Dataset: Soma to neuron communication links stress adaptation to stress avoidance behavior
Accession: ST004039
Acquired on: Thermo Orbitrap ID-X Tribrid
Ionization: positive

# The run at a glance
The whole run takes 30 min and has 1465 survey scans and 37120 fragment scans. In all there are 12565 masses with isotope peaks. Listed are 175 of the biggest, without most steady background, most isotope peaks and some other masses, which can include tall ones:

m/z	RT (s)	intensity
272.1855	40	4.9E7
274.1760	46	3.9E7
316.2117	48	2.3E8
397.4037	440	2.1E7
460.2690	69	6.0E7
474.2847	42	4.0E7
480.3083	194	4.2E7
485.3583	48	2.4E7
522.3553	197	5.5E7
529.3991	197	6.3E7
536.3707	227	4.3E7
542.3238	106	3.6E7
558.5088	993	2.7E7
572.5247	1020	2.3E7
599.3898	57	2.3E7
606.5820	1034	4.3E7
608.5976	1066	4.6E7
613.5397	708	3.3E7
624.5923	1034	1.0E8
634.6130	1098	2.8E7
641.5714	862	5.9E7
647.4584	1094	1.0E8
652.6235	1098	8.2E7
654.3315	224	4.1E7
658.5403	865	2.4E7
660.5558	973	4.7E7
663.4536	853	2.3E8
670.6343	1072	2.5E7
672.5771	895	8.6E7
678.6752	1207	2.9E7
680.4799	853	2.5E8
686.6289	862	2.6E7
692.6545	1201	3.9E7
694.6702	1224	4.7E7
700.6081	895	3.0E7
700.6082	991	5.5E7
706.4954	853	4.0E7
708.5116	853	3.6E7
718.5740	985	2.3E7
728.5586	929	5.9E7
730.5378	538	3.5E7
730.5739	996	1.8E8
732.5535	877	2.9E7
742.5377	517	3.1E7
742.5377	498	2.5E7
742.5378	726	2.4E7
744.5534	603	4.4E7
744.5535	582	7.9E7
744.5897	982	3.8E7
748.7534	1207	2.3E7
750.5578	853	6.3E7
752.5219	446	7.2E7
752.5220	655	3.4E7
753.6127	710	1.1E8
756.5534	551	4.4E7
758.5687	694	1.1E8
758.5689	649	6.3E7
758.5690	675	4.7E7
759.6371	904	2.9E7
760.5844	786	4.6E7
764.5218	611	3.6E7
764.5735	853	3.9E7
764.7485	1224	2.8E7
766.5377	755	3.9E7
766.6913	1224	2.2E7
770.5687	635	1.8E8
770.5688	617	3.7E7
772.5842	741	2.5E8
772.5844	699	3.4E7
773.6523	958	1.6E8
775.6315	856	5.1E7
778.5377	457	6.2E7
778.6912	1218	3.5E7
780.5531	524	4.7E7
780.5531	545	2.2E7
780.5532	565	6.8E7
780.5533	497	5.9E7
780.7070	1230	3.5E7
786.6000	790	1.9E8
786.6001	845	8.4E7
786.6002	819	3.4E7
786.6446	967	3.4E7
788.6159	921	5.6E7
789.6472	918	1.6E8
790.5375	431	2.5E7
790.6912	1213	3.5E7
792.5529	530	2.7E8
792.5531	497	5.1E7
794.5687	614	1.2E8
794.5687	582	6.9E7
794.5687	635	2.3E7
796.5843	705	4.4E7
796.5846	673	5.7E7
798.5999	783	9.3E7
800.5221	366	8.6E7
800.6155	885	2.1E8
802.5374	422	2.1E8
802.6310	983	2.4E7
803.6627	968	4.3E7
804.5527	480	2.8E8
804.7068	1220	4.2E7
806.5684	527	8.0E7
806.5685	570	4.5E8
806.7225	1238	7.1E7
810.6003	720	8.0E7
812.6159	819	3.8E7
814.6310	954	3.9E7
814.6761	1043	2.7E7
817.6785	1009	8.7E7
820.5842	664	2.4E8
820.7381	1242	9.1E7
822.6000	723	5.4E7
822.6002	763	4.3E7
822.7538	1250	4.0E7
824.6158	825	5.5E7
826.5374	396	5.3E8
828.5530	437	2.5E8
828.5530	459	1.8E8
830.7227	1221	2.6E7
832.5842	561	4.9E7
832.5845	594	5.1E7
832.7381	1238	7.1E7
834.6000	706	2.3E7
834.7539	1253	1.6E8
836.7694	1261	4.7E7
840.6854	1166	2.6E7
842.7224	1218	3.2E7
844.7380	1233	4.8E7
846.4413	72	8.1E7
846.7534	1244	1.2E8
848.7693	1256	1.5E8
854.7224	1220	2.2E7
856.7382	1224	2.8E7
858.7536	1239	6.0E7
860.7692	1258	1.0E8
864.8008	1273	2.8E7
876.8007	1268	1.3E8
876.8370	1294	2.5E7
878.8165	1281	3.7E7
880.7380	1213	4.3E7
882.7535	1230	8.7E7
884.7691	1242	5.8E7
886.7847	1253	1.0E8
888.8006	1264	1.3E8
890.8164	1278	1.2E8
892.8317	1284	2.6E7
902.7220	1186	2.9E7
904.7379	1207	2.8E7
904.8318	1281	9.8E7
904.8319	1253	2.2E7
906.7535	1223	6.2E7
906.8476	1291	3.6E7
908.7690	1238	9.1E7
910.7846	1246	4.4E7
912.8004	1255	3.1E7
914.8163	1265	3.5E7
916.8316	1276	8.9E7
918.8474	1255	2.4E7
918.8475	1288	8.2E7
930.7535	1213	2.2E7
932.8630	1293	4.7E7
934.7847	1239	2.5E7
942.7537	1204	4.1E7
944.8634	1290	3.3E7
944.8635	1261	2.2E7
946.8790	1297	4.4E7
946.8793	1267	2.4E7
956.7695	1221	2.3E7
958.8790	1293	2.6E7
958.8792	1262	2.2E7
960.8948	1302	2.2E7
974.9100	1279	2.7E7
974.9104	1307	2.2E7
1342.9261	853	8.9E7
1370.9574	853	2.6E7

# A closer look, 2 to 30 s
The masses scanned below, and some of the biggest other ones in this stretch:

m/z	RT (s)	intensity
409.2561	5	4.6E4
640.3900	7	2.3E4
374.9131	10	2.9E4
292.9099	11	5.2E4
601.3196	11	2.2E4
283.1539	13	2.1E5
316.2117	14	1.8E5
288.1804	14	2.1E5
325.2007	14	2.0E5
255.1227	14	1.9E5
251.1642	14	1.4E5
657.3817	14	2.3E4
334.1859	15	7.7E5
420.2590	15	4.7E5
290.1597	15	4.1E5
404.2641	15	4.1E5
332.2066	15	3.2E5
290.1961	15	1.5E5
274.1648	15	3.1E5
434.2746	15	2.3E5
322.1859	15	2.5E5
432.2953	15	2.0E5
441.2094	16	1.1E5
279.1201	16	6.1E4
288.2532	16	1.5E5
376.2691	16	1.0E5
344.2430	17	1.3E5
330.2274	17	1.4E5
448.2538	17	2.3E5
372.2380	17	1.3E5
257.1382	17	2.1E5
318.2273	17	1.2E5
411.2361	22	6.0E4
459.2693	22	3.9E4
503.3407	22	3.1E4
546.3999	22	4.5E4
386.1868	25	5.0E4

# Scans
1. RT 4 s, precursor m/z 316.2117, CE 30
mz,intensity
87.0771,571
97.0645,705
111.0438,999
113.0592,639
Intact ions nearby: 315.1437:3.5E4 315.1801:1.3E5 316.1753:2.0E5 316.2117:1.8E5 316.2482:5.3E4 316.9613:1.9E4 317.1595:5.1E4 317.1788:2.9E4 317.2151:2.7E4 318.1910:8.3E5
The ion is C16H30NO5+. Estimated probability 0.97.
Peak formulas, by exact mass: 97.0645 C6H9O+; 111.0438 C6H7O2+; 113.0592 C6H9O2+

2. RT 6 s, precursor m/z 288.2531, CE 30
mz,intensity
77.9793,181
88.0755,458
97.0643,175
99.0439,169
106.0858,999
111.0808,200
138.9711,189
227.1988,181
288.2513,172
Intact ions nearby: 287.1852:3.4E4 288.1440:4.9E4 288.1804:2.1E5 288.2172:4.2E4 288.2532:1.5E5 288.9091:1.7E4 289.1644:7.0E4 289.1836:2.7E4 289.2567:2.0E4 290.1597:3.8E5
Lauryl diethanolamide, CCCCCCCCCCCC(=O)N(CCO)CCO or a close isomer (C16H33NO3, [M+H]+). Estimated probability 0.94. Class: Fatty Acyls.
Peak formulas, by exact mass: 88.0755 C4H10NO+; 97.0643 C6H9O+; 99.0439 C5H7O2+; 106.0858 C4H12NO2+; 111.0808 C7H11O+; 288.2513 precursor
Possible structures for C16H33NO3 [M+H]+ (probability): Lauryl diethanolamide, CCCCCCCCCCCC(=O)N(CCO)CCO 0.15; none of these 0.85

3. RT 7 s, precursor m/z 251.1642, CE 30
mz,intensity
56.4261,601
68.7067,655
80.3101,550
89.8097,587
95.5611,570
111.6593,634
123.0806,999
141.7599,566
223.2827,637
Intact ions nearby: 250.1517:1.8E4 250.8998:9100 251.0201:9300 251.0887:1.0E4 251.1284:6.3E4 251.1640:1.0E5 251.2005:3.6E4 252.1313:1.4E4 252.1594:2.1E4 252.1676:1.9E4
Ion formula probably C15H23O3+. A better scan would help confirm this. Some main peaks are unassigned, so the spectrum may be mixed. The spectrum may be mixed.

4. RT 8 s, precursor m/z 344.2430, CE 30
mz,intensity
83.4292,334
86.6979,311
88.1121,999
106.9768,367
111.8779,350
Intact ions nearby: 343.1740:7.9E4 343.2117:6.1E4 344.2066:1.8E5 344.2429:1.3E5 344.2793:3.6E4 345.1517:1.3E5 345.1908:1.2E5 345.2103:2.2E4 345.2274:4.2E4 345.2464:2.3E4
Ion formula probably C18H34NO5+. Some main peaks are unassigned, so the spectrum may be mixed. The spectrum may be mixed.

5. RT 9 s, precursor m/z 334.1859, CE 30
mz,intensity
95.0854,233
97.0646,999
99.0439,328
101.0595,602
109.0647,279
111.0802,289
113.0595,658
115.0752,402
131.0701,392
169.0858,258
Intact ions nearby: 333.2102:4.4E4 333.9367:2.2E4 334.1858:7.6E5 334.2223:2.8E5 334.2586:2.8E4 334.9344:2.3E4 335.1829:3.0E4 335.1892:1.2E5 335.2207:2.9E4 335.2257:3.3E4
The ion is C15H28NO7+. Estimated probability 0.98.
Peak formulas, by exact mass: 95.0854 C7H11+; 97.0646 C6H9O+; 99.0439 C5H7O2+; 101.0595 C5H9O2+; 109.0647 C7H9O+; 111.0802 C7H11O+; 113.0595 C6H9O2+; 115.0752 C6H11O2+; 131.0701 C6H11O3+; 169.0858 C9H13O3+

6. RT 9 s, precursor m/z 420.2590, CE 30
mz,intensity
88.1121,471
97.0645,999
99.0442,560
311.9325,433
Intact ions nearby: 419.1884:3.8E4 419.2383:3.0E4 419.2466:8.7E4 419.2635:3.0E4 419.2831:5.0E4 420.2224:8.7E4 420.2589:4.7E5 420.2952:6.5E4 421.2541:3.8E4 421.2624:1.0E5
Ion formula probably C20H38NO8+. A better scan would help confirm this. Estimated probability 0.70.
Peak formulas, by exact mass: 88.1121 C5H14N+; 97.0645 C6H9O+; 99.0442 C5H7O2+

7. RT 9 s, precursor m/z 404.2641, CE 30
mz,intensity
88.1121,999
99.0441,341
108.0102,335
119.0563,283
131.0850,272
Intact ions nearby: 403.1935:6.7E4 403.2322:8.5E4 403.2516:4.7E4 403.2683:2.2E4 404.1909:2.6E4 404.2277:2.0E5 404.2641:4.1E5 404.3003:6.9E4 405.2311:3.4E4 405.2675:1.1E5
Ion formula probably C20H38NO7+. A better scan would help confirm this. Estimated probability 0.81.
Peak formulas, by exact mass: 88.1121 C5H14N+; 99.0441 C5H7O2+; 131.0850 C10H11+

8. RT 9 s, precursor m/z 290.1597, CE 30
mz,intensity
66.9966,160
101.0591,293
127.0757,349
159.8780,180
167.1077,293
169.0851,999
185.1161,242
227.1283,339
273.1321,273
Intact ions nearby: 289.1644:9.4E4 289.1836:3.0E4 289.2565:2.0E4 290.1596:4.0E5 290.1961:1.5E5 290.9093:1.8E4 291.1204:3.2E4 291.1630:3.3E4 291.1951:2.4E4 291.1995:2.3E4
Likely formula C13H20O6 ([M+NH4]+, ion C13H24NO6+). Estimated probability 0.84.
Peak formulas, by exact mass: 101.0591 C5H9O2+; 127.0757 C7H11O2+; 169.0851 C9H13O3+; 185.1161 C10H17O3+; 227.1283 C12H19O4+; 273.1321 C13H21O6+

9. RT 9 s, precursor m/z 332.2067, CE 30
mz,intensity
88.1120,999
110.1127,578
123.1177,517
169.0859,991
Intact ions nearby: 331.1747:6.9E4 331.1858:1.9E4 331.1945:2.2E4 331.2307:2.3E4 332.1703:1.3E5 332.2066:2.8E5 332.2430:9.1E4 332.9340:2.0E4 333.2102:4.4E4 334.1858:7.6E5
Ion formula probably C16H30NO6+. Estimated probability 0.56.
Peak formulas, by exact mass: 88.1120 C5H14N+; 169.0859 C9H13O3+

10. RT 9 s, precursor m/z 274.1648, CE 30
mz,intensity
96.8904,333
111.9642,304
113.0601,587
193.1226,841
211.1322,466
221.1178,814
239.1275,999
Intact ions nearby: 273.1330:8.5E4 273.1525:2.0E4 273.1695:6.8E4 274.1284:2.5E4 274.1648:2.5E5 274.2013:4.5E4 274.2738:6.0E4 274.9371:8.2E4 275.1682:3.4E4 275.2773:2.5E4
Likely formula C13H20O5 ([M+NH4]+, ion C13H24NO5+). Estimated probability 0.97.
Peak formulas, by exact mass: 113.0601 C6H9O2+; 193.1226 C12H17O2+; 211.1322 C12H19O3+; 239.1275 C13H19O4+

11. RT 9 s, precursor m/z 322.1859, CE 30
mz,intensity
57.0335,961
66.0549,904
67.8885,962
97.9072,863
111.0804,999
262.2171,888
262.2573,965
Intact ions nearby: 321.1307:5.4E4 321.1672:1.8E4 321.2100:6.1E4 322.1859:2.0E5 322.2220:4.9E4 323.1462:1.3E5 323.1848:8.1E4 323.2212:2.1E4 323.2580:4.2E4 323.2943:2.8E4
Ion formula probably C14H28NO7+. A better scan would help confirm this. Some main peaks are unassigned, so the spectrum may be mixed.

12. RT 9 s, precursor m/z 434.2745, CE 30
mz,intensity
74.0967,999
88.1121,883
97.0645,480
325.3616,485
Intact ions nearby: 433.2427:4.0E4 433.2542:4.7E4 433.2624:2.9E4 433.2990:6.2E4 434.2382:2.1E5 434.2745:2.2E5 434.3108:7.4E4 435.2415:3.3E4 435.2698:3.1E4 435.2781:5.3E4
Ion formula probably C21H40NO8+. A better scan would help confirm this. Estimated probability 0.80. The spectrum may be mixed.
Peak formulas, by exact mass: 74.0967 C4H12N+; 88.1121 C5H14N+; 97.0645 C6H9O+

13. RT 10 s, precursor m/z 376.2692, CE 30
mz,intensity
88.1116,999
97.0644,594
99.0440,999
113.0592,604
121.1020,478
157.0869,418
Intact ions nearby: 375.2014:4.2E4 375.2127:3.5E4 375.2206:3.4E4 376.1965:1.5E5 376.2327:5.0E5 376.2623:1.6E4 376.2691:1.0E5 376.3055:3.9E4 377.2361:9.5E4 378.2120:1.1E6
Ion formula probably C19H38NO6+. Estimated probability 0.51. The spectrum may be mixed.
Peak formulas, by exact mass: 88.1116 C5H14N+; 97.0644 C6H9O+; 99.0440 C5H7O2+; 113.0592 C6H9O2+

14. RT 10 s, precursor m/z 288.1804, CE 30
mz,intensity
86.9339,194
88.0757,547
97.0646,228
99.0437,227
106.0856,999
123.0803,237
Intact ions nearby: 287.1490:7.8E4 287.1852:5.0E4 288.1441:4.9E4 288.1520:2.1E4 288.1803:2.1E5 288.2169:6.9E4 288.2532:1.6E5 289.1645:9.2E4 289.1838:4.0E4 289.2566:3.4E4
The ion is C14H26NO5+. Estimated probability 0.98.
Peak formulas, by exact mass: 88.0757 C4H10NO+; 97.0646 C6H9O+; 99.0437 C5H7O2+; 106.0856 C4H12NO2+; 123.0803 C8H11O+
Possible structures for C14H25NO5 [M+H]+ (probability): O=C(O)CC1(CC(=O)N(CCO)CCO)CCCCC1 0.16; none of these 0.84

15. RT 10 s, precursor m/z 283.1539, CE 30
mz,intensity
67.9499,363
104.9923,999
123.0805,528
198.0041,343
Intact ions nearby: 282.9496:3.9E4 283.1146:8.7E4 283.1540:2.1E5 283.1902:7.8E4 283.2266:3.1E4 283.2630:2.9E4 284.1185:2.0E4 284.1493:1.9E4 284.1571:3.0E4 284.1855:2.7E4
Ion formula probably C15H23O5+. This ion alone may not settle the call. Some main peaks are unassigned, so the spectrum may be mixed. The spectrum may be mixed.

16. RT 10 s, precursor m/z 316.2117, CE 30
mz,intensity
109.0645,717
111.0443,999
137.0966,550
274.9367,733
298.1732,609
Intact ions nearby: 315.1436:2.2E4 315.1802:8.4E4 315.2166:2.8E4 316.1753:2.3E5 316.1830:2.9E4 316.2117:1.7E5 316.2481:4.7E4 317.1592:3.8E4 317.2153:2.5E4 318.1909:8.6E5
The ion is C16H30NO5+. Estimated probability 0.97.
Peak formulas, by exact mass: 109.0645 C7H9O+; 111.0443 C6H7O2+; 137.0966 C9H13O+

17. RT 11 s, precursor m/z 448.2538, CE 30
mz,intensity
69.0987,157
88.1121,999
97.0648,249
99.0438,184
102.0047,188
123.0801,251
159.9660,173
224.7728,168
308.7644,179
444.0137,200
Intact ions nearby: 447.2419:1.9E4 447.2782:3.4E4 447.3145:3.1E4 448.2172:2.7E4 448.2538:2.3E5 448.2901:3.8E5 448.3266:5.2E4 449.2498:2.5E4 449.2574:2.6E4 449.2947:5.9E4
Fragments with one fitting formula: 123.0801 C8H11O+, 99.0438 C5H7O2+, 97.0648 C6H9O+, 88.1121 C5H14N+. The spectrum may be mixed.

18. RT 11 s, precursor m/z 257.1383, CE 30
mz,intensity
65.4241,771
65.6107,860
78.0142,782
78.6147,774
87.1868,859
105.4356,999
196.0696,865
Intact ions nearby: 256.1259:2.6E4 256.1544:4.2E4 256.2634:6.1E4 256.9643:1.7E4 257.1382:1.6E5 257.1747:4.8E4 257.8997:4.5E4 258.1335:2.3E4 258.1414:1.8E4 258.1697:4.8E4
Ion formula probably C13H21O5+. This ion alone may not settle the call. Some main peaks are unassigned, so the spectrum may be mixed.

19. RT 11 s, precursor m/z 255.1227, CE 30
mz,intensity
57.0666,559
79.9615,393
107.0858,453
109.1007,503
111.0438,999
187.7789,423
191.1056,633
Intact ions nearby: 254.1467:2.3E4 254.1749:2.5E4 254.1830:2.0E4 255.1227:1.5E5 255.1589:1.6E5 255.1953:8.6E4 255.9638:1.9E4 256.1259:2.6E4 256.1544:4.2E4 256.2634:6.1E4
Likely formula C13H18O5 ([M+H]+, ion C13H19O5+). A better scan would help confirm this. Estimated probability 0.80. The spectrum may be mixed.
Peak formulas, by exact mass: 107.0858 C8H11+; 109.1007 C8H13+; 111.0438 C6H7O2+; 191.1056 C12H15O2+

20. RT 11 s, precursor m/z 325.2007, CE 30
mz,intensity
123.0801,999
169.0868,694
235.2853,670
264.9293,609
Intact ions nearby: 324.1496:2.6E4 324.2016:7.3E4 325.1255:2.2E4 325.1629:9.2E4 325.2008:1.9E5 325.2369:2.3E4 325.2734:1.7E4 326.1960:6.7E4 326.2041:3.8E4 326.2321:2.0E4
The ion is C18H29O5+. A better scan would help confirm this.

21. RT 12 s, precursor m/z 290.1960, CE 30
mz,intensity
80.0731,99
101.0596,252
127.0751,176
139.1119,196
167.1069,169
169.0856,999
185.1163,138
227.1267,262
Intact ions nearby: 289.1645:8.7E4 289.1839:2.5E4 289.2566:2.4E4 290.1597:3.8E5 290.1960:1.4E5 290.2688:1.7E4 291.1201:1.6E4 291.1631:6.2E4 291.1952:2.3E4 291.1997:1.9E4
Ion formula probably C14H28NO5+. Some main peaks are unassigned, so the spectrum may be mixed. The spectrum may be mixed.

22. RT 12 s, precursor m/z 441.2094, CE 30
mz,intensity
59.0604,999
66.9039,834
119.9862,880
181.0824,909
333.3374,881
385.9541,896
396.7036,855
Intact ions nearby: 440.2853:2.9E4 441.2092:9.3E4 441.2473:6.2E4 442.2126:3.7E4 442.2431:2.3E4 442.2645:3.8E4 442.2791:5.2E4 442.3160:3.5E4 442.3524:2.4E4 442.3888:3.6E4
The ion is C20H34NaO9+. This ion alone may not settle the call. Some main peaks are unassigned, so the spectrum may be mixed. The spectrum may be mixed.

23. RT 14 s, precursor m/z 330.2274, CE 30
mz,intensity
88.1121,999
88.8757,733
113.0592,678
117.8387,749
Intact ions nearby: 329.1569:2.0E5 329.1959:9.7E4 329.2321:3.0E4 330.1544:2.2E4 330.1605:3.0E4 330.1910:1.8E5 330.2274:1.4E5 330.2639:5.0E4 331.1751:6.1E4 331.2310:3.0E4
The ion is C17H32NO5+. Estimated probability 0.95.
Peak formulas, by exact mass: 113.0592 C6H9O2+

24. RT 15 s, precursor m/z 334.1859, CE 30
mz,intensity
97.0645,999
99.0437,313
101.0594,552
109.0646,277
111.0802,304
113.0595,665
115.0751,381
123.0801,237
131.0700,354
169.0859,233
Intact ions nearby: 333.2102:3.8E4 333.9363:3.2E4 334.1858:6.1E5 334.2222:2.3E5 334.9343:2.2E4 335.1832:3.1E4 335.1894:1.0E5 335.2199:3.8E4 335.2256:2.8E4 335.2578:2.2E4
The ion is C15H28NO7+. Estimated probability 0.98.
Peak formulas, by exact mass: 97.0645 C6H9O+; 99.0437 C5H7O2+; 101.0594 C5H9O2+; 109.0646 C7H9O+; 111.0802 C7H11O+; 113.0595 C6H9O2+; 115.0751 C6H11O2+; 123.0801 C8H11O+; 131.0700 C6H11O3+; 169.0859 C9H13O3+

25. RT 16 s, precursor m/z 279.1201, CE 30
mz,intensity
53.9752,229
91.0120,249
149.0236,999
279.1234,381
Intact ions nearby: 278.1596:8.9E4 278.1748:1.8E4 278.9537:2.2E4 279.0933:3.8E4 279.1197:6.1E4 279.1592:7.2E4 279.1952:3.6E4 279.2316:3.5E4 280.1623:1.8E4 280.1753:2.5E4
Likely formula C13H20O5 ([M+Na]+, ion C13H20NaO5+). This ion alone may not settle the call. Estimated probability 0.92.
Peak formulas, by exact mass: 149.0236 C8H5O3+

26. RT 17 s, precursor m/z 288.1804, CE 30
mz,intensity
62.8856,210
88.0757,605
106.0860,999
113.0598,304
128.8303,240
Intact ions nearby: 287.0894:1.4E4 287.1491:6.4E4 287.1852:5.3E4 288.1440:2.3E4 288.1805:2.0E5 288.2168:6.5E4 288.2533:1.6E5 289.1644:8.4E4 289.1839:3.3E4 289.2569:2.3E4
The ion is C14H26NO5+. Estimated probability 0.96.
Peak formulas, by exact mass: 88.0757 C4H10NO+; 106.0860 C4H12NO2+; 113.0598 C6H9O2+

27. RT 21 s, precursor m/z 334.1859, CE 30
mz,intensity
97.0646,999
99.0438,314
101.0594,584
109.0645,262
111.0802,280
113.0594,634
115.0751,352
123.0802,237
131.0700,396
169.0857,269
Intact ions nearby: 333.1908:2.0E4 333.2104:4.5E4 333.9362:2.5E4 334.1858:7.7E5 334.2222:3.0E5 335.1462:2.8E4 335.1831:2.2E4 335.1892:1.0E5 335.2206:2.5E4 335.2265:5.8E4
The ion is C15H28NO7+. Estimated probability 0.98.
Peak formulas, by exact mass: 97.0646 C6H9O+; 99.0438 C5H7O2+; 101.0594 C5H9O2+; 109.0645 C7H9O+; 111.0802 C7H11O+; 113.0594 C6H9O2+; 115.0751 C6H11O2+; 123.0802 C8H11O+; 131.0700 C6H11O3+; 169.0857 C9H13O3+

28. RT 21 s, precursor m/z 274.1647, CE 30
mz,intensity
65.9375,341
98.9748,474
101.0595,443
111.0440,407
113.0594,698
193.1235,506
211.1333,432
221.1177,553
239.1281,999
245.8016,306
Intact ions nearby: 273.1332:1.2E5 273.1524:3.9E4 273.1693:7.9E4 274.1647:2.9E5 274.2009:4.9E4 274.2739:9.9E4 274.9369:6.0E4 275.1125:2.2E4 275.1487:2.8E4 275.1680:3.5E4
Likely formula C13H20O5 ([M+NH4]+, ion C13H24NO5+). Estimated probability 0.95.
Peak formulas, by exact mass: 101.0595 C5H9O2+; 111.0440 C6H7O2+; 113.0594 C6H9O2+; 211.1333 C12H19O3+; 221.1177 C13H17O3+; 239.1281 C13H19O4+

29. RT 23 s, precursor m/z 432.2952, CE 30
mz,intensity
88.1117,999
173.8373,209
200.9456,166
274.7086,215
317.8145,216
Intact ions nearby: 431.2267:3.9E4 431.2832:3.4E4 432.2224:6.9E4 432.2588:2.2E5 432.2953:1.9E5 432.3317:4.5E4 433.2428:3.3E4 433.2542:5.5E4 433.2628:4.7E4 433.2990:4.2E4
Ion formula probably C22H42NO7+. A better scan would help confirm this. Estimated probability 0.71. The spectrum may be mixed.
Peak formulas, by exact mass: 88.1117 C5H14N+

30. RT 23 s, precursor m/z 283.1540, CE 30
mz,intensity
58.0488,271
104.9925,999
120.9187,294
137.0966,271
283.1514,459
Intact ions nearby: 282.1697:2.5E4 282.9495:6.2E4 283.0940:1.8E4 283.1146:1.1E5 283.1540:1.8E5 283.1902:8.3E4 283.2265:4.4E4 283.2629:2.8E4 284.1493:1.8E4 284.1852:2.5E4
Ion formula probably C15H23O5+. This ion alone may not settle the call. Some main peaks are unassigned, so the spectrum may be mixed. The spectrum may be mixed.

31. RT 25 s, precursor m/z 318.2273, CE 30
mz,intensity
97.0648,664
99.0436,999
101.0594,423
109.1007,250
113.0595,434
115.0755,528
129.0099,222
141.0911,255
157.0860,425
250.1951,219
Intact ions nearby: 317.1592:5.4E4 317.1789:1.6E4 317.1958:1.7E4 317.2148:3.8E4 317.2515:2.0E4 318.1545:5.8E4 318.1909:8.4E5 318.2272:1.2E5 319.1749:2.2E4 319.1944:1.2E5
Ion formula probably C16H32NO5+. Estimated probability 0.83. The spectrum may be mixed.
Peak formulas, by exact mass: 97.0648 C6H9O+; 99.0436 C5H7O2+; 101.0594 C5H9O2+; 109.1007 C8H13+; 113.0595 C6H9O2+; 115.0755 C6H11O2+; 141.0911 C8H13O2+; 157.0860 C8H13O3+

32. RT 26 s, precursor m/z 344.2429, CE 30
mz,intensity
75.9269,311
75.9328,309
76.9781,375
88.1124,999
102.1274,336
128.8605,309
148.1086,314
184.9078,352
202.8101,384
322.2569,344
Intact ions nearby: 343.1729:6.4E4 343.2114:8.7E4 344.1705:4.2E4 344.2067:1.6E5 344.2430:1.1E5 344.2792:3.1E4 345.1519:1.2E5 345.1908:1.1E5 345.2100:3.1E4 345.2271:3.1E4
Ion formula probably C18H34NO5+. Some main peaks are unassigned, so the spectrum may be mixed. The spectrum may be mixed.

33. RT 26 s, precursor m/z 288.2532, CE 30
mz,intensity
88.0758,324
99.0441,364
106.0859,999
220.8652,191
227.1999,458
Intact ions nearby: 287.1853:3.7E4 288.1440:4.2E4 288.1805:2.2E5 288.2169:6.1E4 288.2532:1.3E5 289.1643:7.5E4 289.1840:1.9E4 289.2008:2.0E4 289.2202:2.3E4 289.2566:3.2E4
Likely Lauryl diethanolamide, CCCCCCCCCCCC(=O)N(CCO)CCO or a close isomer (C16H33NO3, [M+H]+). Estimated probability 0.80. The spectrum may be mixed.
Peak formulas, by exact mass: 88.0758 C4H10NO+; 99.0441 C5H7O2+; 106.0859 C4H12NO2+; 227.1999 C14H27O2+
Possible structures for C16H33NO3 [M+H]+ (probability): Lauryl diethanolamide, CCCCCCCCCCCC(=O)N(CCO)CCO 0.49; none of these 0.51

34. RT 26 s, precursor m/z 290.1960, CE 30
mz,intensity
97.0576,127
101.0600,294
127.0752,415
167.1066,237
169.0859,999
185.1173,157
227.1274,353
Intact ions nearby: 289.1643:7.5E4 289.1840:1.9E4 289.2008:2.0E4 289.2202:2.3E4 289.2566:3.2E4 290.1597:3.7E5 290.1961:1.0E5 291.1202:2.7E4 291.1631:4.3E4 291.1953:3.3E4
Likely formula C14H24O5 ([M+NH4]+, ion C14H28NO5+). Some main peaks are unassigned, so the spectrum may be mixed. The spectrum may be mixed.

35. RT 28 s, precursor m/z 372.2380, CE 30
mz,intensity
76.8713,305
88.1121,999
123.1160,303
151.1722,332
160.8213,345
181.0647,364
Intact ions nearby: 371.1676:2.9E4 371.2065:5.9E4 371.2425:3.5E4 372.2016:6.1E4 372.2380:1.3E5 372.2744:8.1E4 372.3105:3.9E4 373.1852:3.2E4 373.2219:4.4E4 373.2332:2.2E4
Ion formula probably C19H34NO6+. This ion alone may not settle the call. Estimated probability 0.71. The spectrum may be mixed.
Peak formulas, by exact mass: 88.1121 C5H14N+; 123.1160 C9H15+; 181.0647 C13H9O+

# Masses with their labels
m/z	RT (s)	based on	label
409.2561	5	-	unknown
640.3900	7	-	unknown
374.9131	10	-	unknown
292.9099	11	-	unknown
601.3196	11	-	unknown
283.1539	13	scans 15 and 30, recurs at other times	tentatively C15H23O5+ (the spectrum may be mixed) (perhaps background, or a peak's tail)
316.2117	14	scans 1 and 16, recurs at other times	C16H30NO5+ (perhaps background, or a peak's tail)
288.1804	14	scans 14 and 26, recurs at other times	C14H26NO5+ (perhaps background, or a peak's tail)
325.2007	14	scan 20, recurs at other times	probably C18H29O5+ (perhaps background, or a peak's tail)
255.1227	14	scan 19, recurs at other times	probably C13H18O5 [M+H]+ (the spectrum may be mixed) (perhaps background, or a peak's tail)
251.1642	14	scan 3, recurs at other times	tentatively C15H23O3+ (the spectrum may be mixed) (perhaps background, or a peak's tail)
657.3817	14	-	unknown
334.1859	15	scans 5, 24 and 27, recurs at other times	C15H28NO7+ (perhaps background, or a peak's tail)
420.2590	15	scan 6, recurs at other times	tentatively C20H38NO8+ (perhaps background, or a peak's tail)
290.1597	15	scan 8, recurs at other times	probably C13H20O6 [M+NH4]+ (perhaps background, or a peak's tail)
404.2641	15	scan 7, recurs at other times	tentatively C20H38NO7+ (perhaps background, or a peak's tail)
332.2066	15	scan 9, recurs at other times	tentatively C16H30NO6+ (perhaps background, or a peak's tail)
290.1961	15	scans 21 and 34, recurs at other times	probably C14H24O5 [M+NH4]+ (the spectrum may be mixed) (perhaps background, or a peak's tail)
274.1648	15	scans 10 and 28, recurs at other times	probably C13H20O5 [M+NH4]+ (perhaps background, or a peak's tail)
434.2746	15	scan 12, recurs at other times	tentatively C21H40NO8+ (the spectrum may be mixed) (perhaps background, or a peak's tail)
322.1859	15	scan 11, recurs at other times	tentatively C14H28NO7+ (the spectrum may be mixed) (perhaps background, or a peak's tail)
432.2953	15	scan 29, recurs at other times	tentatively C22H42NO7+ (the spectrum may be mixed) (perhaps background, or a peak's tail)
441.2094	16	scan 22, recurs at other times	probably C20H34NaO9+ (the spectrum may be mixed) (perhaps background, or a peak's tail)
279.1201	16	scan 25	probably C13H20O5 [M+Na]+
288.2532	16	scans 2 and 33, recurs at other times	Lauryl diethanolamide or an isomer, C16H33NO3 [M+H]+, usually a lab contaminant (perhaps background, or a peak's tail)
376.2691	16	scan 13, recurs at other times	tentatively C19H38NO6+ (the spectrum may be mixed) (perhaps background, or a peak's tail)
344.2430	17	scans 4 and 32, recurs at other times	tentatively C18H34NO5+ (the spectrum may be mixed) (perhaps background, or a peak's tail)
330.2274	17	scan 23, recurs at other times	C17H32NO5+ (perhaps background, or a peak's tail)
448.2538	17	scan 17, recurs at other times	unknown (perhaps background, or a peak's tail)
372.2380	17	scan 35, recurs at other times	tentatively C19H34NO6+ (the spectrum may be mixed) (perhaps background, or a peak's tail)
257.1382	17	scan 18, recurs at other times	tentatively C13H21O5+ (the spectrum may be mixed) (perhaps background, or a peak's tail)
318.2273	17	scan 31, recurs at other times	tentatively C16H32NO5+ (the spectrum may be mixed) (perhaps background, or a peak's tail)
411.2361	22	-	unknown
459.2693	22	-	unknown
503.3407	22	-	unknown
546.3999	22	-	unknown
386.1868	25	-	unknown